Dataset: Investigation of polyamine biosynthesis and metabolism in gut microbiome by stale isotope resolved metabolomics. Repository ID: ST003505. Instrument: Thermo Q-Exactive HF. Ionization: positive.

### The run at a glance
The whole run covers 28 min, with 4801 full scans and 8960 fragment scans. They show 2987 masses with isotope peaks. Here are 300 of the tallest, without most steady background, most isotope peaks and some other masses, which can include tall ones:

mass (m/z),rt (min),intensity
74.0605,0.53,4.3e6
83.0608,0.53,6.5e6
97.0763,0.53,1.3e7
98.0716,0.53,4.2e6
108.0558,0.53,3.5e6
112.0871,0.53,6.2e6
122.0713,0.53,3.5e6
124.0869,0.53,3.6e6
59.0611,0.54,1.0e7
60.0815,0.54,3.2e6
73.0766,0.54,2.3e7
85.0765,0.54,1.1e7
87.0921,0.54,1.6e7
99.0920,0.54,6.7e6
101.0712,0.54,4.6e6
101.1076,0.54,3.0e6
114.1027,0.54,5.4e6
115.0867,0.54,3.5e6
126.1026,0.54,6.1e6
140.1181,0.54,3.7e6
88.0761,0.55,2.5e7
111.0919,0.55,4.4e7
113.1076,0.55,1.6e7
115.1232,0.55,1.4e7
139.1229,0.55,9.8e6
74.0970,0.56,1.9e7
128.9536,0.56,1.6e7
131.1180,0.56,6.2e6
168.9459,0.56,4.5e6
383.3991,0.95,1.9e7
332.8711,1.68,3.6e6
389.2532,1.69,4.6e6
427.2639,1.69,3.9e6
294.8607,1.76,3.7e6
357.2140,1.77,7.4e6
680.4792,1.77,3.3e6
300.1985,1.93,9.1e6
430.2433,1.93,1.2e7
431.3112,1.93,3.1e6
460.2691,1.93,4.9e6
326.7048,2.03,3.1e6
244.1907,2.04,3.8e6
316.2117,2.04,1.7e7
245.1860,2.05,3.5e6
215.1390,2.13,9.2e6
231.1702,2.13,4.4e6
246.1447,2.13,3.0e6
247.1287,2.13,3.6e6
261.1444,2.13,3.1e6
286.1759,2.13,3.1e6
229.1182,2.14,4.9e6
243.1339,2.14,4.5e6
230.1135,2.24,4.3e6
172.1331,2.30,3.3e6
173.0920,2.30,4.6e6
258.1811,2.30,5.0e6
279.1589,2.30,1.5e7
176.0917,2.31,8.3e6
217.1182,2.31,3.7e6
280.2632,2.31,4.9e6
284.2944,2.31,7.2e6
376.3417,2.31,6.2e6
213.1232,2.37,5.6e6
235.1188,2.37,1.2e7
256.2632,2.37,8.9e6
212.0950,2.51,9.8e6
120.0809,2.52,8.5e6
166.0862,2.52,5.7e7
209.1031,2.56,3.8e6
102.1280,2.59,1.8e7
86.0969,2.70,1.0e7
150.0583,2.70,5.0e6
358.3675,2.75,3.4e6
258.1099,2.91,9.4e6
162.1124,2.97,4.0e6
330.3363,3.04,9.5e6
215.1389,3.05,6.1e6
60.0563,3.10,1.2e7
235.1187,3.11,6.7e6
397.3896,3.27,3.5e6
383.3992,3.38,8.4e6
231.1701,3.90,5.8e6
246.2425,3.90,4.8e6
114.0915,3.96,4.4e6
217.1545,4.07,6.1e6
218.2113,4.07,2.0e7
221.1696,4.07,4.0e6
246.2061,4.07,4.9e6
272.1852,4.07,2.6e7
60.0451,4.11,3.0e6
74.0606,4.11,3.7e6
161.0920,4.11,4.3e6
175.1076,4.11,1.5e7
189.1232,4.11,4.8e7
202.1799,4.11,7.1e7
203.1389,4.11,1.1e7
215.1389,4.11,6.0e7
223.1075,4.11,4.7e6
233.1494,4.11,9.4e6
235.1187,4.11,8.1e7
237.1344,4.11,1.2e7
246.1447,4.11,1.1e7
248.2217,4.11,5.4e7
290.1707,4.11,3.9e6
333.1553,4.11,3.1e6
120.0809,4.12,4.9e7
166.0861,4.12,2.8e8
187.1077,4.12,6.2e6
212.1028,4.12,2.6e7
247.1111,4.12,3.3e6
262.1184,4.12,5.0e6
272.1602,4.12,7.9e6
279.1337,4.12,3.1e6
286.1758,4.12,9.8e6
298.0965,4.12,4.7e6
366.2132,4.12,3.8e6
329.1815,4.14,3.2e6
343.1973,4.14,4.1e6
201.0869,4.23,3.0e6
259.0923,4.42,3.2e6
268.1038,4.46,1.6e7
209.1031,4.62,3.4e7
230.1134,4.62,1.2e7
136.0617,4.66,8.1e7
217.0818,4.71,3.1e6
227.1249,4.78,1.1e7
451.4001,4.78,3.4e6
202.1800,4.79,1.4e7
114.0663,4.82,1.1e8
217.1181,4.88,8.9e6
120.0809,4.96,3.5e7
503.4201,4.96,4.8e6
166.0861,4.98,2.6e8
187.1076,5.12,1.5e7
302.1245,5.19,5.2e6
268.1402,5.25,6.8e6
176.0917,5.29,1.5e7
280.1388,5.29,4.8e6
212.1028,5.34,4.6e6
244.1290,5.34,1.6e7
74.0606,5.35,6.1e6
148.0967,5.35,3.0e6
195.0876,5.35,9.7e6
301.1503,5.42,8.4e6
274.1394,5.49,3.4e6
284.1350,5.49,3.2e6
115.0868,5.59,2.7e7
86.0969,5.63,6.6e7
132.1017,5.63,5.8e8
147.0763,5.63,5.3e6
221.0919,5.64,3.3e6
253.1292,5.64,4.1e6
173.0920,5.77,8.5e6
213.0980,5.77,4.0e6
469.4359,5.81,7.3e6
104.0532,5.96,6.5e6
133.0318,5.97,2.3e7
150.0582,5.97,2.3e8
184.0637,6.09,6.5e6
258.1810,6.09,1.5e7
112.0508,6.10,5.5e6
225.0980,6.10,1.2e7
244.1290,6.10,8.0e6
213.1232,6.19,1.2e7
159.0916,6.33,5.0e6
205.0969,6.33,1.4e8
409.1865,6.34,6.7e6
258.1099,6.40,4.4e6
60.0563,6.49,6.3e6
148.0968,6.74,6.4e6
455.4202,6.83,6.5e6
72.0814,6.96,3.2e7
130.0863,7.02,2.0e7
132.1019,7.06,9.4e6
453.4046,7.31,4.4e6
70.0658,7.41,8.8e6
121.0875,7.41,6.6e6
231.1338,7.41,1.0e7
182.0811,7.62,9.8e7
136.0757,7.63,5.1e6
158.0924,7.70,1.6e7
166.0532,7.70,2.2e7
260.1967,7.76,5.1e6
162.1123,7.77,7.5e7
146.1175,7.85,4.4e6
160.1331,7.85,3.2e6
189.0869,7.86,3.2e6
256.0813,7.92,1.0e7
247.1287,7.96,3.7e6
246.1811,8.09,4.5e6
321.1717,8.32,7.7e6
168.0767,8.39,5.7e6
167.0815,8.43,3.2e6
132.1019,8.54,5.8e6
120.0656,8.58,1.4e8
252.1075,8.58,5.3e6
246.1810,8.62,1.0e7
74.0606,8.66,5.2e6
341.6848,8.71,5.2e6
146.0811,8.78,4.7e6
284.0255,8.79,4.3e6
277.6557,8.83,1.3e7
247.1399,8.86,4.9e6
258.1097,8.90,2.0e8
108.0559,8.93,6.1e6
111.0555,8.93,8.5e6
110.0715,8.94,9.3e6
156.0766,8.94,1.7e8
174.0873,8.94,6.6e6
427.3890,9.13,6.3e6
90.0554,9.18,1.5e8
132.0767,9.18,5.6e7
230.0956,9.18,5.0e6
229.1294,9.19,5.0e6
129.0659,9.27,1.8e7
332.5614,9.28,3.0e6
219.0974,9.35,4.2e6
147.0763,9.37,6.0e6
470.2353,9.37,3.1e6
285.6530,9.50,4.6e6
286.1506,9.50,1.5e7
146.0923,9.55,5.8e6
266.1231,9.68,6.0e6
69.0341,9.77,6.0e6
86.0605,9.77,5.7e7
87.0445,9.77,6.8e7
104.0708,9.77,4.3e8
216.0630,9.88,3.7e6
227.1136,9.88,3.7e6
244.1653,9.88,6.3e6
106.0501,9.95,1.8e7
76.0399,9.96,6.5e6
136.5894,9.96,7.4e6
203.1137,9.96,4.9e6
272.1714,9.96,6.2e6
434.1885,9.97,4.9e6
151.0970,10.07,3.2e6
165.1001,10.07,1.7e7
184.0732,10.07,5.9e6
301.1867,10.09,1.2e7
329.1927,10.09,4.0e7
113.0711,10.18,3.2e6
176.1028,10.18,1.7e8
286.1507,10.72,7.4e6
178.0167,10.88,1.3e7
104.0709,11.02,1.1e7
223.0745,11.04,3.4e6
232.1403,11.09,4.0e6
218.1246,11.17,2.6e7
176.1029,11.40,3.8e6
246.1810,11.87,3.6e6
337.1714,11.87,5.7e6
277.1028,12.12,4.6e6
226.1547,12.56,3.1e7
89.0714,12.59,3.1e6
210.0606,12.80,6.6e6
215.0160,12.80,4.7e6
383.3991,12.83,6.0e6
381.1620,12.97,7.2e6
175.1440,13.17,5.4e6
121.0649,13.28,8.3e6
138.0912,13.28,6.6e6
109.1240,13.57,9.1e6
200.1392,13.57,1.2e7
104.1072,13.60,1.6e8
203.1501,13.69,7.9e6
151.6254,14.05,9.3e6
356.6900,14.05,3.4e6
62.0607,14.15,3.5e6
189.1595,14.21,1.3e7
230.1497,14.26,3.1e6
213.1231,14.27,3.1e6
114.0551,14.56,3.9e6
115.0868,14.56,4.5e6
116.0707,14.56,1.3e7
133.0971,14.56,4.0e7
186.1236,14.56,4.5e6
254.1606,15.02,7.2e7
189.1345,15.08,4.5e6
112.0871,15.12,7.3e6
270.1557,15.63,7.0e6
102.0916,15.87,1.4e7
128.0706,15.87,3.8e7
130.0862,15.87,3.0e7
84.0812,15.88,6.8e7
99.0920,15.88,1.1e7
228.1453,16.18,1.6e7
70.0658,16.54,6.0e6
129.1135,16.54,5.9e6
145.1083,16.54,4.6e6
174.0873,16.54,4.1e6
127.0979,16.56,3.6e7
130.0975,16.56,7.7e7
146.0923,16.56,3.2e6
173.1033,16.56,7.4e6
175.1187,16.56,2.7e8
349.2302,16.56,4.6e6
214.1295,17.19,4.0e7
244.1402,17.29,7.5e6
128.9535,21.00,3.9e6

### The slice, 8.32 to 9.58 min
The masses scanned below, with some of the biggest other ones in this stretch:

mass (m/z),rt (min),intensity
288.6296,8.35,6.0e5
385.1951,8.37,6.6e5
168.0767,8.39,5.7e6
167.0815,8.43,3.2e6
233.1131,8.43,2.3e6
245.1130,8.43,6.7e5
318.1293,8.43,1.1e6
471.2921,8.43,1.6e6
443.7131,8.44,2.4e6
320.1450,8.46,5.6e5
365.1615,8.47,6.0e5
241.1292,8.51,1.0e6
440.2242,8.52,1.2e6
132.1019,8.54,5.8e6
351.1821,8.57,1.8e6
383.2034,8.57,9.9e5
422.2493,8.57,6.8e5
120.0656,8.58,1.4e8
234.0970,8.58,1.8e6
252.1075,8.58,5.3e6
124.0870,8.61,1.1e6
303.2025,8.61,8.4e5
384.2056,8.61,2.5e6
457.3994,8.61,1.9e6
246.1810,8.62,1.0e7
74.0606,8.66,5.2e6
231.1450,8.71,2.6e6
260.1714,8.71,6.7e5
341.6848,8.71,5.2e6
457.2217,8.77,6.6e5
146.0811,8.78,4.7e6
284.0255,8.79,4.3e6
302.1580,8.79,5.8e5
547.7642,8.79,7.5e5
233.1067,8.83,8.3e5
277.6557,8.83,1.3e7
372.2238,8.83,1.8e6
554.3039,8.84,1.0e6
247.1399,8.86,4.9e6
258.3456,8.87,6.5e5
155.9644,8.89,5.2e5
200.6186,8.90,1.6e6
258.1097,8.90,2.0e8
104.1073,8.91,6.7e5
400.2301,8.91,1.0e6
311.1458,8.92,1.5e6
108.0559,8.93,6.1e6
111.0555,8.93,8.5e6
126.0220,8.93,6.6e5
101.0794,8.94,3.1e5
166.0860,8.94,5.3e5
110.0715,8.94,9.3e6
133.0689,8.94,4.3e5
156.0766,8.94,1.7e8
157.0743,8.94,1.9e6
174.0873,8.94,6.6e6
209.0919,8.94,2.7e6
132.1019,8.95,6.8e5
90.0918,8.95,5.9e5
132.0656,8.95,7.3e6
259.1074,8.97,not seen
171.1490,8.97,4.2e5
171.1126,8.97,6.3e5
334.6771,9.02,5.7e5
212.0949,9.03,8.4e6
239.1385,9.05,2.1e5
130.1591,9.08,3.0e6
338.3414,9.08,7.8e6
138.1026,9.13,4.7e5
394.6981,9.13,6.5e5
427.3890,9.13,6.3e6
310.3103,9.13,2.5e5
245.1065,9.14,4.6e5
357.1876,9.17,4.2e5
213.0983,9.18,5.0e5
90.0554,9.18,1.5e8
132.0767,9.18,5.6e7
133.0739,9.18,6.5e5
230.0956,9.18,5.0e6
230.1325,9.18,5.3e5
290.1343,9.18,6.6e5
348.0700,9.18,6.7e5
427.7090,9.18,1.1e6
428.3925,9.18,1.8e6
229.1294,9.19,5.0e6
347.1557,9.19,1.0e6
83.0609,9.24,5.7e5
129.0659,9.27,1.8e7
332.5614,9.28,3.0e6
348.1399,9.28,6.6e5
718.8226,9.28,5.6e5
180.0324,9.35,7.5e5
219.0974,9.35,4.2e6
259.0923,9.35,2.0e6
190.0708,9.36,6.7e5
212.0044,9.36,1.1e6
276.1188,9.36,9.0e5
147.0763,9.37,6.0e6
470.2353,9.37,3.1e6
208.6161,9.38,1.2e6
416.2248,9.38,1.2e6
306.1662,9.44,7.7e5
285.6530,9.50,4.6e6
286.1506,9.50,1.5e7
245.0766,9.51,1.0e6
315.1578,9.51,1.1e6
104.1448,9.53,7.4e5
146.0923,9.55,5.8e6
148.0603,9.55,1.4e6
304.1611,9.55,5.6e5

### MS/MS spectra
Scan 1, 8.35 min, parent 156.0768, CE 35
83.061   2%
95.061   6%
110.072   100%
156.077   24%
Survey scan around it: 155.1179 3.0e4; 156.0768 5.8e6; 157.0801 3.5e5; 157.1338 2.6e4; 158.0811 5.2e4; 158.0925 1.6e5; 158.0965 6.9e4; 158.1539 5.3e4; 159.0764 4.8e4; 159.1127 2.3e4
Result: C6H9N3O2, seen as [M+H]+; assigned to histidine, NC(Cc1c[nH]cn1)C(=O)O. (p = 0.91). Likely class: Carboxylic acids and derivatives.
Possible structures for C6H9N3O2 [M+H]+ (probability):
  histidine, NC(Cc1c[nH]cn1)C(=O)O (91%)
  other (9%)
Fragment ions:
  156.077 = C6H10N3O2+ (precursor)
  110.072 = C5H8N3+ histidine immonium
  95.061 = C5H7N2+ (CH3NO2 lost)

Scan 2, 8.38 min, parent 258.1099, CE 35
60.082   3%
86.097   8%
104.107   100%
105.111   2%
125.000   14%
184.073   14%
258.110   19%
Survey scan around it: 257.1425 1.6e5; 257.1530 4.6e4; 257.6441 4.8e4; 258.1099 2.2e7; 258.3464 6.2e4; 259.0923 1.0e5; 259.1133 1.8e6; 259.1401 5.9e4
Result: Glycero-3-phosphocholine, C8H21NO6P, [M]+, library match (level 2). SMILES C[N+](C)(C)CCOP(=O)(O)OCC(O)CO.
Fragment ions:
  258.110 = C8H21NO6P+ (precursor)
  184.073 = C5H15NO4P+ (C3H6O2 lost)
  125.000 = C2H6O4P+
  104.107 = C5H14NO+
  86.097 = C5H12N+
  60.082 = C3H10N+

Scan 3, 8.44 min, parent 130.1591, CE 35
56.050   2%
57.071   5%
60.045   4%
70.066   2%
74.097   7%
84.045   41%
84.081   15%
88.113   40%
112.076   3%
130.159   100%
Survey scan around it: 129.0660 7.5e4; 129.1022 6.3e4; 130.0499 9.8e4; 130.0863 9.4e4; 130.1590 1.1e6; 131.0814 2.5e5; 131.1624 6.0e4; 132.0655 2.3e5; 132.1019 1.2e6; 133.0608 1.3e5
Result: Ion formula C8H20N+; adduct and structure open.

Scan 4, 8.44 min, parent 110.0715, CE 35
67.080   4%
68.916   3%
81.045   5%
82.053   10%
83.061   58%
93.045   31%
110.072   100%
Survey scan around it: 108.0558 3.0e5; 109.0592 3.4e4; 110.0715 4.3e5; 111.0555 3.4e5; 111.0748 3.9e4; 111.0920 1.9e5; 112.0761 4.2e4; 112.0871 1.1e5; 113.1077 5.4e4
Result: Elutes with scan 1, which has this ion among its fragments, so it may be a piece broken off in the ion source. Going by this scan only: Likely formula C5H7N3 ([M+H]+, ion C5H8N3+). (p = 0.90).
Possible structures for C5H7N3 [M+H]+ (probability):
  2-(1H-imidazol-5-yl)ethenamine, NC=Cc1cnc[nH]1 (7%)
  3,4-diaminopyridine, N=c1cc[nH]cc1N (4%)
  other (89%)
Fragment ions:
  110.072 = C5H8N3+ (precursor)
  93.045 = C5H5N2+ (NH3 lost)
  83.061 = C4H7N2+ (HCN lost)
  81.045 = C4H5N2+ (CH3N lost)

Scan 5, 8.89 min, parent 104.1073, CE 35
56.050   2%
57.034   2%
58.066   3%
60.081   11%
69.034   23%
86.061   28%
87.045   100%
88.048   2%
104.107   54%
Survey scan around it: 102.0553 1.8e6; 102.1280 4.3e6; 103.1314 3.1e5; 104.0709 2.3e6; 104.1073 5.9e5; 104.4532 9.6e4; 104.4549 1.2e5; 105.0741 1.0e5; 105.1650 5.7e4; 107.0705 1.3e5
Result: This mass peaks at the same time as that of scan 2, whose fragments include this mass, so it may be a piece formed before the scan. Without that clue: Ion formula C5H14NO+; adduct and structure open. Much of the strong signal is not assigned to this ion. The spectrum may be mixed.

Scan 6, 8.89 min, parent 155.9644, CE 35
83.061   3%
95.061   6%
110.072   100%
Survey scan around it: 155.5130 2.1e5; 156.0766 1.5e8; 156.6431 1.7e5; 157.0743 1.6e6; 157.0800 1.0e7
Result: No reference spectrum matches. Formula: undetermined. The spectrum may be mixed.

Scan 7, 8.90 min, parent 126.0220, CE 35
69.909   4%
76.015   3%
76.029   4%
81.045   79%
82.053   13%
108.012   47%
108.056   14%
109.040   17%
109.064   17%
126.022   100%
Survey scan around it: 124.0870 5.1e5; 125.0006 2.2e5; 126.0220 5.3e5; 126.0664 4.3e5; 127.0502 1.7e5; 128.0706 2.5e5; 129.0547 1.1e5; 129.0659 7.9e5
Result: Best ion formula, uncertain: C2H8NO3S+. This spectrum alone may not be enough to confirm it.

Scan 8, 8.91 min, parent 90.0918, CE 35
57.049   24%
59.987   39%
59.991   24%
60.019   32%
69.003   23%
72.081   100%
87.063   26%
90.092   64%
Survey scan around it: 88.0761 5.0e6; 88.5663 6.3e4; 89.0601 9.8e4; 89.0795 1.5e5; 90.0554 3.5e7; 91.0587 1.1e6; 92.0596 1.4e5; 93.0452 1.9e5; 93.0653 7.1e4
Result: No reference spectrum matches. Formula: undetermined. Neutral losses: H2O to 72.081. Fragments with one fitting formula: 72.081 C4H10N+. The spectrum may be mixed.

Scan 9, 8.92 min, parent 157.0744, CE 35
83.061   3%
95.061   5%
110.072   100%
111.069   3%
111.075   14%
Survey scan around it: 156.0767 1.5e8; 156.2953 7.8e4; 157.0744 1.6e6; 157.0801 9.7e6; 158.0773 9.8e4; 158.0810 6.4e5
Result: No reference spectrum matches. Formula: undetermined. Fragments with one fitting formula: 95.061 C5H7N2+. The spectrum may be mixed.

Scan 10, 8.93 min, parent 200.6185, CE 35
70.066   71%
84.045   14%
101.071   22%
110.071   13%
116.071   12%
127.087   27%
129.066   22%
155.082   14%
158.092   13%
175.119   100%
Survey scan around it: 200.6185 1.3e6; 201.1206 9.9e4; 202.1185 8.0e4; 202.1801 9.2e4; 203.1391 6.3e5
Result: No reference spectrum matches. Formula: undetermined.

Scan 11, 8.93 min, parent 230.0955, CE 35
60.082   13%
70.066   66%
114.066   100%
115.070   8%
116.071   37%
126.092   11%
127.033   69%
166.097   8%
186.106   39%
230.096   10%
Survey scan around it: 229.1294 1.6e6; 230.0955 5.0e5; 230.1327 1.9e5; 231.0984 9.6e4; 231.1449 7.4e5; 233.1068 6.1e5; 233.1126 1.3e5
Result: Ion formula C9H16N3O2S+; adduct and structure open. (p = 1.00). Likely class: Carboxylic acids and derivatives.
Fragment ions:
  230.096 = C9H16N3O2S+ (precursor)
  186.106 = C8H16N3S+ (CO2 lost)
  166.097 = C8H12N3O+ (CH4OS lost)
  127.033 = C5H7N2S+
  126.092 = C7H12NO+
  116.071 = C5H10NO2+
  114.066 = C4H8N3O+
  70.066 = C4H8N+
  60.082 = C3H10N+

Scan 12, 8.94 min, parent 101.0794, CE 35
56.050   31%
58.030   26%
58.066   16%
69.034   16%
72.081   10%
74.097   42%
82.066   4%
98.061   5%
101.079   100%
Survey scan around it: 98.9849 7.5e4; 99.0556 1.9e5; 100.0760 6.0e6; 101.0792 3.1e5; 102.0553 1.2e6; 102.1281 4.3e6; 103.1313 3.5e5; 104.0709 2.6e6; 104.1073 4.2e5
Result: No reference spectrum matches. Formula: undetermined.

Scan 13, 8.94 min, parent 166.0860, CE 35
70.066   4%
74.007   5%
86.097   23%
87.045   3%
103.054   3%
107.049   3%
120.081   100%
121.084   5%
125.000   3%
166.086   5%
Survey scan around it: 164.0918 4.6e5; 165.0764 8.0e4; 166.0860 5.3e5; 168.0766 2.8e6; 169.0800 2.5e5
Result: Likely formula C9H11NO2 ([M+H]+, ion C9H12NO2+). (p = 0.94). Likely class: Carboxylic acids and derivatives.
Possible structures for C9H11NO2 [M+H]+ (probability):
  Phenylalanine, NC(Cc1ccccc1)C(=O)O (44%)
  other (56%)
Fragment ions:
  166.086 = C9H12NO2+ (precursor)
  120.081 = C8H10N+ (CH2O2 lost)

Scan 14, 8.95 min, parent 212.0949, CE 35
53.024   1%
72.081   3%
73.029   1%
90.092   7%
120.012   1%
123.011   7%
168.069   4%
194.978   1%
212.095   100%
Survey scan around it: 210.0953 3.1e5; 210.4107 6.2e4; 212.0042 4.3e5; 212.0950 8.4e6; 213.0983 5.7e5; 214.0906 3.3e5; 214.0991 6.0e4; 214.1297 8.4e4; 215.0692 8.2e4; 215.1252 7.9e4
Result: Ion formula C7H18NO4S+; adduct and structure open. (p = 1.00). Likely class: Organic sulfonic acids and derivatives.
Fragment ions:
  212.095 = C7H18NO4S+ (precursor)
  168.069 = C5H14NO3S+ (C2H4O lost)
  123.011 = C3H7O3S+ (C4H11NO lost)
  90.092 = C4H12NO+
  73.029 = C3H5O2+
  72.081 = C4H10N+

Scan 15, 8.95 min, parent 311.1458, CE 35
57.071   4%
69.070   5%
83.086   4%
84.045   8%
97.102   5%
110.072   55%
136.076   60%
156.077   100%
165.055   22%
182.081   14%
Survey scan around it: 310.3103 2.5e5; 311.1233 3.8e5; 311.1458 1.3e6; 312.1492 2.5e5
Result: This mass peaks at the same time as that of scan 1, and together they fit one molecule, C6H9N3O2, as [M+H]+ there and [2M+H]+ here. [2M+H]+ of C6H9N3O2, probably histidine, NC(Cc1c[nH]cn1)C(=O)O. (p = 0.80). Likely class: Carboxylic acids and derivatives. This ion alone may not settle the call.
Fragment ions:
  182.081 = C9H12NO3+
  156.077 = C6H10N3O2+
  136.076 = C8H10NO+
  110.072 = C5H8N3+ histidine immonium
  97.102 = C7H13+
  84.045 = C4H6NO+
  83.086 = C6H11+
  69.070 = C5H9+

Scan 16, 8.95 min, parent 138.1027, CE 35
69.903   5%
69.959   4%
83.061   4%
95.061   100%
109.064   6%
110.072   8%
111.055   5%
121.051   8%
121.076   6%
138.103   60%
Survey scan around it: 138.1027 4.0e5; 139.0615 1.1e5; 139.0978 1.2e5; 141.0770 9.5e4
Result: Likely formula C7H11N3 ([M+H]+, ion C7H12N3+). (p = 0.70).
Fragment ions:
  138.103 = C7H12N3+ (precursor)
  121.076 = C7H9N2+ (NH3 lost)
  110.072 = C5H8N3+ (C2H4 lost)
  95.061 = C5H7N2+ (C2H5N lost)
  83.061 = C4H7N2+ (C3H5N lost)

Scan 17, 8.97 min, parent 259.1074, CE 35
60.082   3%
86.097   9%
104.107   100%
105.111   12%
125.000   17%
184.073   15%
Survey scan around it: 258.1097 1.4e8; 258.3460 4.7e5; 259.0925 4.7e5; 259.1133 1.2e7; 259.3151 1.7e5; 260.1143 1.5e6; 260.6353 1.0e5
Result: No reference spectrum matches. Tentative formulas, best first: C14H15N2O3+ 0.82. If right, neutral C14H14N2O3, [M+H]+. Fragments with one fitting formula: 104.107 C5H14NO+, 86.097 C5H12N+. Commonly read as 104.107 (choline), though other structures fit.

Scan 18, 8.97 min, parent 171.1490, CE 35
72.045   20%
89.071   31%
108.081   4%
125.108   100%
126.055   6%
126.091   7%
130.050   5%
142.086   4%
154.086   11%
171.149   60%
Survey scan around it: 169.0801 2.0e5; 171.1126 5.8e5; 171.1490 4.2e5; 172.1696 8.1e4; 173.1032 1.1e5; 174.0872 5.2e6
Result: Likely formula C9H18N2O ([M+H]+, ion C9H19N2O+). (p = 0.80) The spectrum may be mixed.
Fragment ions:
  171.149 = C9H19N2O+ (precursor)
  126.091 = C7H12NO+ (C2H7N lost)
  125.108 = C7H13N2+ (C2H6O lost)
  89.071 = C3H9N2O+ (C6H10 lost)
  72.045 = C3H6NO+ (C6H13N lost)

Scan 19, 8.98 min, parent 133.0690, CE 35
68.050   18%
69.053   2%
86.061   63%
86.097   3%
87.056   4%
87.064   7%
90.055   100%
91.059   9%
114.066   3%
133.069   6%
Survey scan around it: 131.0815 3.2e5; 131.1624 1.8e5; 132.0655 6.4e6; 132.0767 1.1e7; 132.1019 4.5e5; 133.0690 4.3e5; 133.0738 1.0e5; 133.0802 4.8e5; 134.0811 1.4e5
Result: [M+H]+ of C5H9NO3; best candidate, uncertain: N-acetylalanine, CC(=O)NC(C)C(=O)O. (p = 0.69) Likely class: Carboxylic acids and derivatives. What was isolated is the M+1 isotope of that ion. The spectrum may be mixed.

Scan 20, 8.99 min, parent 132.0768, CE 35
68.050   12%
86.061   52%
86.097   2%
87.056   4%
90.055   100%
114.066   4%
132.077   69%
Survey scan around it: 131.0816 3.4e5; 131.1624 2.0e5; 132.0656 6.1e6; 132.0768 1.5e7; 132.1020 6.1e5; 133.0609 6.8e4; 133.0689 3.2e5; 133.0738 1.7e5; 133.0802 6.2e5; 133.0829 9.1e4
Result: [M+H]+ of Creatine (C4H9N3O2); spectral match. CN(CC(=O)O)C(=N)N.
Fragment ions:
  132.077 = C4H10N3O2+ (precursor)
  114.066 = C4H8N3O+ (H2O lost)
  90.055 = C3H8NO2+ (CH2N2 lost)
  87.056 = C3H7N2O+ (CH3NO lost)

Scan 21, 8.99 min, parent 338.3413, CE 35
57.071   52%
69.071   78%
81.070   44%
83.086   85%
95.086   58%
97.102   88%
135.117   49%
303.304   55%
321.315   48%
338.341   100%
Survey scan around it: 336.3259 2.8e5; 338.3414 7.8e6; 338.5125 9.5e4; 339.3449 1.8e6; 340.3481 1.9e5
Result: Ion formula C22H44NO+; adduct and structure open. (p = 1.00). Likely class: Fatty Acyls.
Fragment ions:
  338.341 = C22H44NO+ (precursor)
  321.315 = C22H41O+ (NH3 lost)
  303.304 = C22H39+ (H2O + NH3 lost)
  135.117 = C10H15+
  97.102 = C7H13+
  95.086 = C7H11+
  83.086 = C6H11+
  81.070 = C6H9+
  69.071 = C5H9+
  57.071 = C4H9+

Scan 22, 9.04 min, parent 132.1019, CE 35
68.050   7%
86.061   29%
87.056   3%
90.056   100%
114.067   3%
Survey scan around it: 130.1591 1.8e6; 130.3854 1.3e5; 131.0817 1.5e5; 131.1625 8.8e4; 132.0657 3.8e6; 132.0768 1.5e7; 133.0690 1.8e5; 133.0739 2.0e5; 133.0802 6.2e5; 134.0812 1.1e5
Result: Likely formula C6H13NO2 ([M+H]+, ion C6H14NO2+). (p = 0.95). Likely class: Carboxylic acids and derivatives.
Fragment ions:
  90.056 = C3H8NO2+ (C3H6 lost)
  86.061 = C4H8NO+ (C2H6O lost)
  68.050 = C4H6N+

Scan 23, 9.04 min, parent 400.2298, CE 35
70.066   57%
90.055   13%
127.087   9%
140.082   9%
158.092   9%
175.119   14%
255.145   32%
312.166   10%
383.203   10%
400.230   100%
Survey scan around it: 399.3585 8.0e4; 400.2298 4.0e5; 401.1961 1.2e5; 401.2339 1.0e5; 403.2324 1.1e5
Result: Likely formula C16H29N7O5 ([M+H]+, ion C16H30N7O5+). (p = 0.97).
Fragment ions:
  400.230 = C16H30N7O5+ (precursor)
  383.203 = C16H27N6O5+ (NH3 lost)
  255.145 = C11H19N4O3+
  175.119 = C6H15N4O2+
  158.092 = C6H12N3O2+
  140.082 = C6H10N3O+
  127.087 = C6H11N2O+
  90.055 = C3H8NO2+
  70.066 = C4H8N+

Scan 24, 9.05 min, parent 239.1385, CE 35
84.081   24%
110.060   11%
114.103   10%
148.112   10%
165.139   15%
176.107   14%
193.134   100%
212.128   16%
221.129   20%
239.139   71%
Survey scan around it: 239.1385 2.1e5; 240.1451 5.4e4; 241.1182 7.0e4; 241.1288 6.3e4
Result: Ion formula C12H19N2O3+; adduct and structure open. (p = 0.98).
Possible structures for C12H18N2O3 [M+H]+ (probability):
  O=C(O)C1C2CNCC(C2)C2CCCC(=O)N21 (4%)
  2-amino-6-(2-formyl-5-methylpyrrol-1-yl)hexanoic acid, Cc1ccc(C=O)n1CCCCC(N)C(=O)O (in silico) (4%)
  O=C(O)C1CC2(CN1)CC1(CCCC1)NC2=O (3%)
  other (89%)
Fragment ions:
  239.139 = C12H19N2O3+ (precursor)
  221.129 = C12H17N2O2+ (H2O lost)
  212.128 = C11H18NO3+ (HCN lost)
  193.134 = C11H17N2O+ (CH2O2 lost)
  176.107 = C11H14NO+ (CH5NO2 lost)
  165.139 = C10H17N2+ (C2H2O3 lost)
  148.112 = C10H14N+ (C2H5NO3 lost)
  110.060 = C6H8NO+
  84.081 = C5H10N+

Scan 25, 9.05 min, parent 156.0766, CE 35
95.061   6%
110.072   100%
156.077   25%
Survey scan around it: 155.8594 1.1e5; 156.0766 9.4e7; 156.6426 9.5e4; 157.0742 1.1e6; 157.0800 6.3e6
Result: Ion formula C6H10N3O2+; adduct and structure open. (p = 1.00).
Fragment ions:
  156.077 = C6H10N3O2+ (precursor)
  110.072 = C5H8N3+ (CH2O2 lost)
  95.061 = C5H7N2+ (CH3NO2 lost)

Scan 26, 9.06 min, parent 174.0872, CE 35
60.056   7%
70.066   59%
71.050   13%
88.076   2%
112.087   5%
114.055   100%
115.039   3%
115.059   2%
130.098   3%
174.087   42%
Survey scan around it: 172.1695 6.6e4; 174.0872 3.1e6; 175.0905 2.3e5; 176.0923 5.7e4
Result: Likely formula C6H11N3O3 ([M+H]+, ion C6H12N3O3+). (p = 0.81). Likely class: Carboxylic acids and derivatives.
Possible structures for C6H11N3O3 [M+H]+ (probability):
  2-oxoarginine, N=C(N)NCCCC(=O)C(=O)O (54%)
  other (46%)
Fragment ions:
  174.087 = C6H12N3O3+ (precursor)
  114.055 = C5H8NO2+ (CH4N2O lost)
  112.087 = C5H10N3+ (CH2O3 lost)
  71.050 = C4H7O+
  70.066 = C4H8N+

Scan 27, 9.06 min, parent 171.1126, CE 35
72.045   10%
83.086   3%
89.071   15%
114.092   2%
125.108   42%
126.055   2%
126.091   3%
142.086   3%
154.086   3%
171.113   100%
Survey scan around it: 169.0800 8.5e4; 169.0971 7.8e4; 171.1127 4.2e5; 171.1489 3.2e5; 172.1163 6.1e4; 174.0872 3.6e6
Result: Ion formula C8H15N2O2+; adduct and structure open. (p = 0.99).
Fragment ions:
  171.113 = C8H15N2O2+ (precursor)
  154.086 = C8H12NO2+ (NH3 lost)
  142.086 = C7H12NO2+ (CH3N lost)
  126.091 = C7H12NO+ (CH3NO lost)
  126.055 = C6H8NO2+ (C2H7N lost)
  125.108 = C7H13N2+ (CH2O2 lost)
  114.092 = C6H12NO+ (C2H3NO lost)
  89.071 = C3H9N2O+ (C5H6O lost)
  83.086 = C6H11+ (C2H4N2O2 lost)
  72.045 = C3H6NO+ (C5H9NO lost)

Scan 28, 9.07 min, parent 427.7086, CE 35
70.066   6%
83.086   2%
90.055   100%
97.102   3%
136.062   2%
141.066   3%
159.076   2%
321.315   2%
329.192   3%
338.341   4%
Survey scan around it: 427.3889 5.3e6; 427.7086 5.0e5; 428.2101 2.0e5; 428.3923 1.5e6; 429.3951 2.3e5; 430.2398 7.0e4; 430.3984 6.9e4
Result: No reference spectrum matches. Formula: undetermined. Fragments with one fitting formula: 90.055 C3H8NO2+, 70.066 C4H8N+. The spectrum may be mixed.

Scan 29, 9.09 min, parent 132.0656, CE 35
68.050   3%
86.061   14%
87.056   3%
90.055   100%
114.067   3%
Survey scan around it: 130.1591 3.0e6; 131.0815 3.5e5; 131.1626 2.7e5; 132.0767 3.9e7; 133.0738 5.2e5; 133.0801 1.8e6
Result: Likely formula C5H9NO3 ([M+H]+, ion C5H10NO3+). (p = 0.99).
Possible structures for C5H9NO3 [M+H]+ (probability):
  N-acetylalanine, CC(=O)NC(C)C(=O)O (28%)
  other (72%)
Fragment ions:
  90.055 = C3H8NO2+ (C2H2O lost)
  86.061 = C4H8NO+ (CH2O2 lost)

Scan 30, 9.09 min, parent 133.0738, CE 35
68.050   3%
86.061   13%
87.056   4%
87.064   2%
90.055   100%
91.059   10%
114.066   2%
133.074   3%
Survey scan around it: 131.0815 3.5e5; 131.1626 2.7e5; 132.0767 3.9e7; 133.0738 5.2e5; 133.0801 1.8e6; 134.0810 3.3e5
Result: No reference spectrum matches. Formula: undetermined. Fragments with one fitting formula: 90.055 C3H8NO2+, 86.061 C4H8NO+. The spectrum may be mixed.

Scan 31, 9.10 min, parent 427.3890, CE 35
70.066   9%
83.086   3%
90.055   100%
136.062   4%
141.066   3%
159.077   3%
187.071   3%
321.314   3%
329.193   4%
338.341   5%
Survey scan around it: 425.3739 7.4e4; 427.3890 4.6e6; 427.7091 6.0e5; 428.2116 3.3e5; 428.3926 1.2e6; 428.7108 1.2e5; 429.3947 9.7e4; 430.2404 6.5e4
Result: Tentatively the lipid FA 22:1 amide of alanine (C25H47NO3, [M+NH4]+). (p = 0.50).
Fragment ions:
  338.341 = C22H44NO+ (C3H7NO2 lost)
  90.055 = C3H8NO2+
  70.066 = C4H8N+

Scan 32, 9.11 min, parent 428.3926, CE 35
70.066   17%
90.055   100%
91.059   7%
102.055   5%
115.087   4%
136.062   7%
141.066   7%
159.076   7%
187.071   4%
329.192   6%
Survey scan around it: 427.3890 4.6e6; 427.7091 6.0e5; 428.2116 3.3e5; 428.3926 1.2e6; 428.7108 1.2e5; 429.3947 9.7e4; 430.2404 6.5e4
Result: Best ion formula, uncertain: C25H51N2O3+. What was isolated is the M+1 isotope of that ion. (p = 0.64)

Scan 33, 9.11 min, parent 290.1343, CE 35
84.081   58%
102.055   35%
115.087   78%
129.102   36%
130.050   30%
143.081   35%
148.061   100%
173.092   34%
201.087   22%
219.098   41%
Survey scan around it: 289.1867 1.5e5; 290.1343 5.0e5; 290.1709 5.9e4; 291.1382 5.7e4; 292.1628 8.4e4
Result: [M+H]+ of C11H19N3O6; a weak lead is Ala-Ala-Glu, CC(N)C(=O)NC(C)C(=O)NC(CCC(=O)O)C(=O)O or something close to it. (p = 0.64).
Fragment ions:
  219.098 = C8H15N2O5+ (C3H5NO lost)
  201.087 = C8H13N2O4+ (C3H7NO2 lost)
  173.092 = C7H13N2O3+
  148.061 = C5H10NO4+
  143.081 = C6H11N2O2+
  130.050 = C5H8NO3+
  129.102 = C6H13N2O+
  115.087 = C5H11N2O+
  102.055 = C4H8NO2+
  84.081 = C5H10N+

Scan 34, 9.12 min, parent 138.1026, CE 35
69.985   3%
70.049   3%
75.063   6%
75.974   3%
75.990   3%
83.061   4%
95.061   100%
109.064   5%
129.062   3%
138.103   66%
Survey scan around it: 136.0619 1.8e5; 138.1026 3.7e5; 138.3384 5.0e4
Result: Likely formula C7H11N3 ([M+H]+, ion C7H12N3+). This scan alone may not settle the call. (p = 0.81).
Fragment ions:
  138.103 = C7H12N3+ (precursor)
  95.061 = C5H7N2+ (C2H5N lost)
  83.061 = C4H7N2+ (C3H5N lost)

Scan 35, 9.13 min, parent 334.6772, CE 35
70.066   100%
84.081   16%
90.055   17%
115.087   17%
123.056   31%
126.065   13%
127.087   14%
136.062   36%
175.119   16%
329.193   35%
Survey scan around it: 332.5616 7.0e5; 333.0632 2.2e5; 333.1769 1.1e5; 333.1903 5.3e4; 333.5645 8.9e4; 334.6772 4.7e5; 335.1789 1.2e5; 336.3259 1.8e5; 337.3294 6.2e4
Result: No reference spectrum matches. Formula: undetermined. Fragments with one fitting formula: 127.087 C6H11N2O+, 123.056 C6H7N2O+, 115.087 C5H11N2O+, 90.055 C3H8NO2+, 84.081 C5H10N+, 70.066 C4H8N+. Commonly read as 84.081 (lysine or pipecolate immonium), 70.066 (proline immonium), though other structures fit.

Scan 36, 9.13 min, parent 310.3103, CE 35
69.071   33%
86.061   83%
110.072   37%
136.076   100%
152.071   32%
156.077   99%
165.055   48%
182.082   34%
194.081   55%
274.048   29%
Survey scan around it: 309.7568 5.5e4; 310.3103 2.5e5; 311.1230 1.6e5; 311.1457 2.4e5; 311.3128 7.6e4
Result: Ion formula C20H40NO+; adduct and structure open.

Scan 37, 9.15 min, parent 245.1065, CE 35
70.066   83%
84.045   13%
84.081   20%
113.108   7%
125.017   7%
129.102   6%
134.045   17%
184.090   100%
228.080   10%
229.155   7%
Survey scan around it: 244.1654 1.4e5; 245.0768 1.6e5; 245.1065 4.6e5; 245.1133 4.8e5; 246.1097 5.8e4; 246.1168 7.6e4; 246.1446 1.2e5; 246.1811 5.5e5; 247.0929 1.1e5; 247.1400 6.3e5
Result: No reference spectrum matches. Tentative formulas, best first: C9H17N4O2S+ 0.88. If right, neutral C9H16N4O2S, [M+H]+. If C9H17N4O2S+: fragment formulas: 228.080 C9H14N3O2S+, 184.090 C8H14N3S+, 129.102 C6H13N2O+, 125.017 C5H5N2S+, 113.108 C6H13N2+, 84.081 C5H10N+, 84.045 C4H6NO+, 70.066 C4H8N+. The spectrum may be mixed.

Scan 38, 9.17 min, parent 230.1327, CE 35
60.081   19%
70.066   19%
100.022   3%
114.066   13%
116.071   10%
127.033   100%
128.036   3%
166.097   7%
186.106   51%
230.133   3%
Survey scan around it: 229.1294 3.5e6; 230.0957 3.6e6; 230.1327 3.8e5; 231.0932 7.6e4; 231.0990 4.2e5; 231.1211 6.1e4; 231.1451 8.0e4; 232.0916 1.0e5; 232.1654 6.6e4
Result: Ion formula C9H17N4O3+; adduct and structure open. What was isolated is the M+1 isotope of that ion. The spectrum may be mixed.

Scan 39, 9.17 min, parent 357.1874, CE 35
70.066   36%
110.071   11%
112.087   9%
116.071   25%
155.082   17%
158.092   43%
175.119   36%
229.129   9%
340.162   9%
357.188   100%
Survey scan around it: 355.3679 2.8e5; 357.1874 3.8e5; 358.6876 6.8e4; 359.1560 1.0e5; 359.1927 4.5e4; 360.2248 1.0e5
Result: [M+H]+ of C14H24N6O5; a weak lead is PyroGlu-Ala-Arg, CC(NC(=O)C1CCC(=O)N1)C(=O)NC(CCCN=C(N)N)C(=O)O or something close to it. (p = 0.66).
Fragment ions:
  357.188 = C14H25N6O5+ (precursor)
  340.162 = C14H22N5O5+ (NH3 lost)
  229.129 = C9H17N4O3+
  175.119 = C6H15N4O2+
  158.092 = C6H12N3O2+
  155.082 = C7H11N2O2+
  116.071 = C5H10NO2+
  112.087 = C5H10N3+
  110.071 = C5H8N3+
  70.066 = C4H8N+

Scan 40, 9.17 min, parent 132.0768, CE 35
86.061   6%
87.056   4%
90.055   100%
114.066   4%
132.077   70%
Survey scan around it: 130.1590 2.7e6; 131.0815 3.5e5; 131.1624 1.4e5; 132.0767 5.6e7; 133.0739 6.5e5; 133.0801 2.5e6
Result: [M+H]+ of C4H9N3O2, probably Creatine, CN(CC(=O)O)C(=N)N. (p = 0.87). Likely class: Carboxylic acids and derivatives.
Possible structures for C4H9N3O2 [M+H]+ (probability):
  Creatine, CN(CC(=O)O)C(=N)N (87%)
  other (13%)
Fragment ions:
  132.077 = C4H10N3O2+ (precursor)
  90.055 = C3H8NO2+ (CH2N2 lost)
  87.056 = C3H7N2O+ (CH3NO lost)

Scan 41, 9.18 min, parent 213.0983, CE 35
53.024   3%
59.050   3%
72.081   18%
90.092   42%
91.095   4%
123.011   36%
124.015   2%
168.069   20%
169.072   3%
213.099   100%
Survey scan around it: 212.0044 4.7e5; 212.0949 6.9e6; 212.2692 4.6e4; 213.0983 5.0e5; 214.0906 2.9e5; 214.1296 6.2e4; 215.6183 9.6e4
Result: Ion formula C7H18NO4S+; adduct and structure open. (p = 0.98) Likely class: Organic sulfonic acids and derivatives. What was isolated is the M+1 isotope of that ion.

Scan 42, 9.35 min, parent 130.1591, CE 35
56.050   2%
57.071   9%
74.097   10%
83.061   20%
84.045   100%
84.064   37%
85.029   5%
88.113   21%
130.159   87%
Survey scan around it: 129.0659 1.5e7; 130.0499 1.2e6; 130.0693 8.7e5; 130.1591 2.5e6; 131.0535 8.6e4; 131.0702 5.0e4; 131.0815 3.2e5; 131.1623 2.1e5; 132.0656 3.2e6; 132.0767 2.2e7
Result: Ion formula C8H20N+; adduct and structure open. This scan alone may not settle the call. Much of the strong signal is not assigned to this ion.

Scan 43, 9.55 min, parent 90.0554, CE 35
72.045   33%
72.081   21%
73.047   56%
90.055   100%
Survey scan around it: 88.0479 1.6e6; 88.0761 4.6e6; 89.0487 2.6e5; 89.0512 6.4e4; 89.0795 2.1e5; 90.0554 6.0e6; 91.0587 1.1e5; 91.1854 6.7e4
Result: Ion formula C3H8NO2+; adduct and structure open.

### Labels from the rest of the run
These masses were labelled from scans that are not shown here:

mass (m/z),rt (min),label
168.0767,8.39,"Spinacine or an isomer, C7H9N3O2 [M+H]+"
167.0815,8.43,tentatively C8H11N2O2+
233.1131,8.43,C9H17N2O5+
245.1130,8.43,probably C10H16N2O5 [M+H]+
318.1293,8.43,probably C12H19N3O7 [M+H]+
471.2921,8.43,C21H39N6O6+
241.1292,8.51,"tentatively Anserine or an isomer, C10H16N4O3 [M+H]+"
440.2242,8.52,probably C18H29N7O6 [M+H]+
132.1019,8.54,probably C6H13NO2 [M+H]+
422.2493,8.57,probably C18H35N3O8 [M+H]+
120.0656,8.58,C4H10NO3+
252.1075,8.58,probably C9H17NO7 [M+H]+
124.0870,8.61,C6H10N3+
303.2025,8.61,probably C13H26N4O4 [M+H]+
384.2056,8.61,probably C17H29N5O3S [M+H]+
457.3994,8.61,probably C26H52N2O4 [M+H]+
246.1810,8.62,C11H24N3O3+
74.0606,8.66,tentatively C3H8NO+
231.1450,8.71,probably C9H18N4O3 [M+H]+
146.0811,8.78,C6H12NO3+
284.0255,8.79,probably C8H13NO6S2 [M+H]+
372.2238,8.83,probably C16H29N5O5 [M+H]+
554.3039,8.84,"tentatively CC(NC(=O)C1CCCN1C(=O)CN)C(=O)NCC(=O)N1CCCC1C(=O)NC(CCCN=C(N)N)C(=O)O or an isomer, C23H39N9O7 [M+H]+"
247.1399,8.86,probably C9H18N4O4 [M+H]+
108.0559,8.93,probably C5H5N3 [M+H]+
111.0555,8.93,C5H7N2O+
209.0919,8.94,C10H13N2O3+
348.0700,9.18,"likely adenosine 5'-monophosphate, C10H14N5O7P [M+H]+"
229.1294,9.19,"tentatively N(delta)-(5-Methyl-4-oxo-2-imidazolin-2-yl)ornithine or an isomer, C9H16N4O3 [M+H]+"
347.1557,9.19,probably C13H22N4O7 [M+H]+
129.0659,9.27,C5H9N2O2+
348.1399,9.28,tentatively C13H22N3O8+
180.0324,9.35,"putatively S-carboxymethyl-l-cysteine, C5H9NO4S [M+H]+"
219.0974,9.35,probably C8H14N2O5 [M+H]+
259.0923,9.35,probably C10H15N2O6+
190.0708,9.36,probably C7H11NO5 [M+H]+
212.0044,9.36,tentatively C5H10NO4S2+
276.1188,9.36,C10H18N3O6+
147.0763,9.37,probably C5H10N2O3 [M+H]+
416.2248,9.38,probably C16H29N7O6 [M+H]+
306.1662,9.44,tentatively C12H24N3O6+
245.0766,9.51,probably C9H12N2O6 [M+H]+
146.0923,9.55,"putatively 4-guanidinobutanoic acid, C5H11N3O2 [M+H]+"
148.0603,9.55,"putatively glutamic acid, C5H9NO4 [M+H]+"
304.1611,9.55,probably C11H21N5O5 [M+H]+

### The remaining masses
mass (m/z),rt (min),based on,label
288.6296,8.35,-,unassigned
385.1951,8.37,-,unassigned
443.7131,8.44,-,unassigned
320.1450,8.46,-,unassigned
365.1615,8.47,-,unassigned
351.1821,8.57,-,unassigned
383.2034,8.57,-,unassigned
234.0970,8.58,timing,probably [M+H-H2O]+ of the molecule that gives 252.1075 (C9H17NO7)
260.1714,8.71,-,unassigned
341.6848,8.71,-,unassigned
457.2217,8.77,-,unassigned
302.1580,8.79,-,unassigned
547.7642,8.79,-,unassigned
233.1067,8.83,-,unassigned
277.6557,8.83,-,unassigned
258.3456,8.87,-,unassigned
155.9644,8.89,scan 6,unassigned
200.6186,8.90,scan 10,unassigned
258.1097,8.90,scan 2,"putatively Glycero-3-phosphocholine, C8H21NO6P [M]+"
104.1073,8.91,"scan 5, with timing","C5H14NO+, probably an in-source fragment of the molecule that gives 258.1097 (putatively Glycero-3-phosphocholine)"
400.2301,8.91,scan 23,probably C16H29N7O5 [M+H]+
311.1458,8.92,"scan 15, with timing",probably [2M+H]+ of the molecule that gives 156.0766 (histidine)
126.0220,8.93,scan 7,tentatively C2H8NO3S+
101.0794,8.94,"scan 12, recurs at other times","unassigned (perhaps background, or a peak's tail)"
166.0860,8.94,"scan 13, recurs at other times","probably C9H11NO2 [M+H]+ (perhaps background, or a peak's tail)"
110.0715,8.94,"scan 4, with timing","C5H8N3+, probably an in-source fragment of the molecule that gives 156.0766 (histidine)"
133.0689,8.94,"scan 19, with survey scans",probably an isotope peak of 132.0656
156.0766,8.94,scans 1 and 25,"histidine, C6H9N3O2 [M+H]+"
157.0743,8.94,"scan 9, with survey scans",probably an isotope peak of 156.0766
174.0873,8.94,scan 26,probably C6H11N3O3 [M+H]+
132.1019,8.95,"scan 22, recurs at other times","probably C6H13NO2 [M+H]+ (perhaps background, or a peak's tail)"
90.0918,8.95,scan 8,unassigned
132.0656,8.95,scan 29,probably C5H9NO3 [M+H]+
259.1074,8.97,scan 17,unassigned
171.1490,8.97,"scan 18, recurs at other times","probably C9H18N2O [M+H]+ (the spectrum may be mixed) (perhaps background, or a peak's tail)"
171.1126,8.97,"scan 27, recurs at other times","C8H15N2O2+ (perhaps background, or a peak's tail)"
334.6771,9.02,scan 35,unassigned
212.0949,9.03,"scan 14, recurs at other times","C7H18NO4S+ (perhaps background, or a peak's tail)"
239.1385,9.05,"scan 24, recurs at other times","C12H19N2O3+ (perhaps background, or a peak's tail)"
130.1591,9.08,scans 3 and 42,probably C8H20N+
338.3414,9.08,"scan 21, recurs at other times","C22H44NO+ (perhaps background, or a peak's tail)"
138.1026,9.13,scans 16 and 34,probably C7H11N3 [M+H]+
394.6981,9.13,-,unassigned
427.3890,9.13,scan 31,"tentatively FA 22:1 amide of alanine, C25H47NO3 [M+NH4]+"
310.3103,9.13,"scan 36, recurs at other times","probably C20H40NO+ (perhaps background, or a peak's tail)"
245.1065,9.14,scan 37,unassigned
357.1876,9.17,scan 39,"tentatively PyroGlu-Ala-Arg or an isomer, C14H24N6O5 [M+H]+"
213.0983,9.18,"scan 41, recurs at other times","perhaps an isotope peak of C7H18NO4S+ (perhaps background, or a peak's tail)"
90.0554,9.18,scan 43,probably C3H8NO2+
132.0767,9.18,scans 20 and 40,"putatively Creatine, C4H9N3O2 [M+H]+"
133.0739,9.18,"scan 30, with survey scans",probably an isotope peak of 132.0767
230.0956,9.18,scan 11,C9H16N3O2S+
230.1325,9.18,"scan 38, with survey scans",probably an isotope peak of 229.1294
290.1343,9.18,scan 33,"tentatively Ala-Ala-Glu or an isomer, C11H19N3O6 [M+H]+"
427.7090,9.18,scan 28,unassigned
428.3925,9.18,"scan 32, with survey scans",probably an isotope peak of 427.3890
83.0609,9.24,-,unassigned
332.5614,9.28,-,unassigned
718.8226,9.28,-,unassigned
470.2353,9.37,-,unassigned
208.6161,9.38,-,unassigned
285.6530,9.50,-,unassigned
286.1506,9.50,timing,probably [M+H-H2O]+ of the molecule that gives 304.1611 (C11H21N5O5)
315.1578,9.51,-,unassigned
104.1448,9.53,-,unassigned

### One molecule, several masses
- At 8.58 min, 2 masses probably come from one molecule, C9H17NO7: 252.1075 [M+H]+ and 234.0970 [M+H-H2O]+.
- At 8.90 min, 2 masses probably come from one molecule, putatively Glycero-3-phosphocholine (C8H21NO6P): 258.1097 [M]+ and 104.1073 fragment.
- At 8.94 min, 3 masses probably come from one molecule, histidine (C6H9N3O2): 156.0766 [M+H]+, 311.1458 [2M+H]+ and 110.0715 fragment.
- At 9.55 min, 2 masses probably come from one molecule, C11H21N5O5: 304.1611 [M+H]+ and 286.1506 [M+H-H2O]+.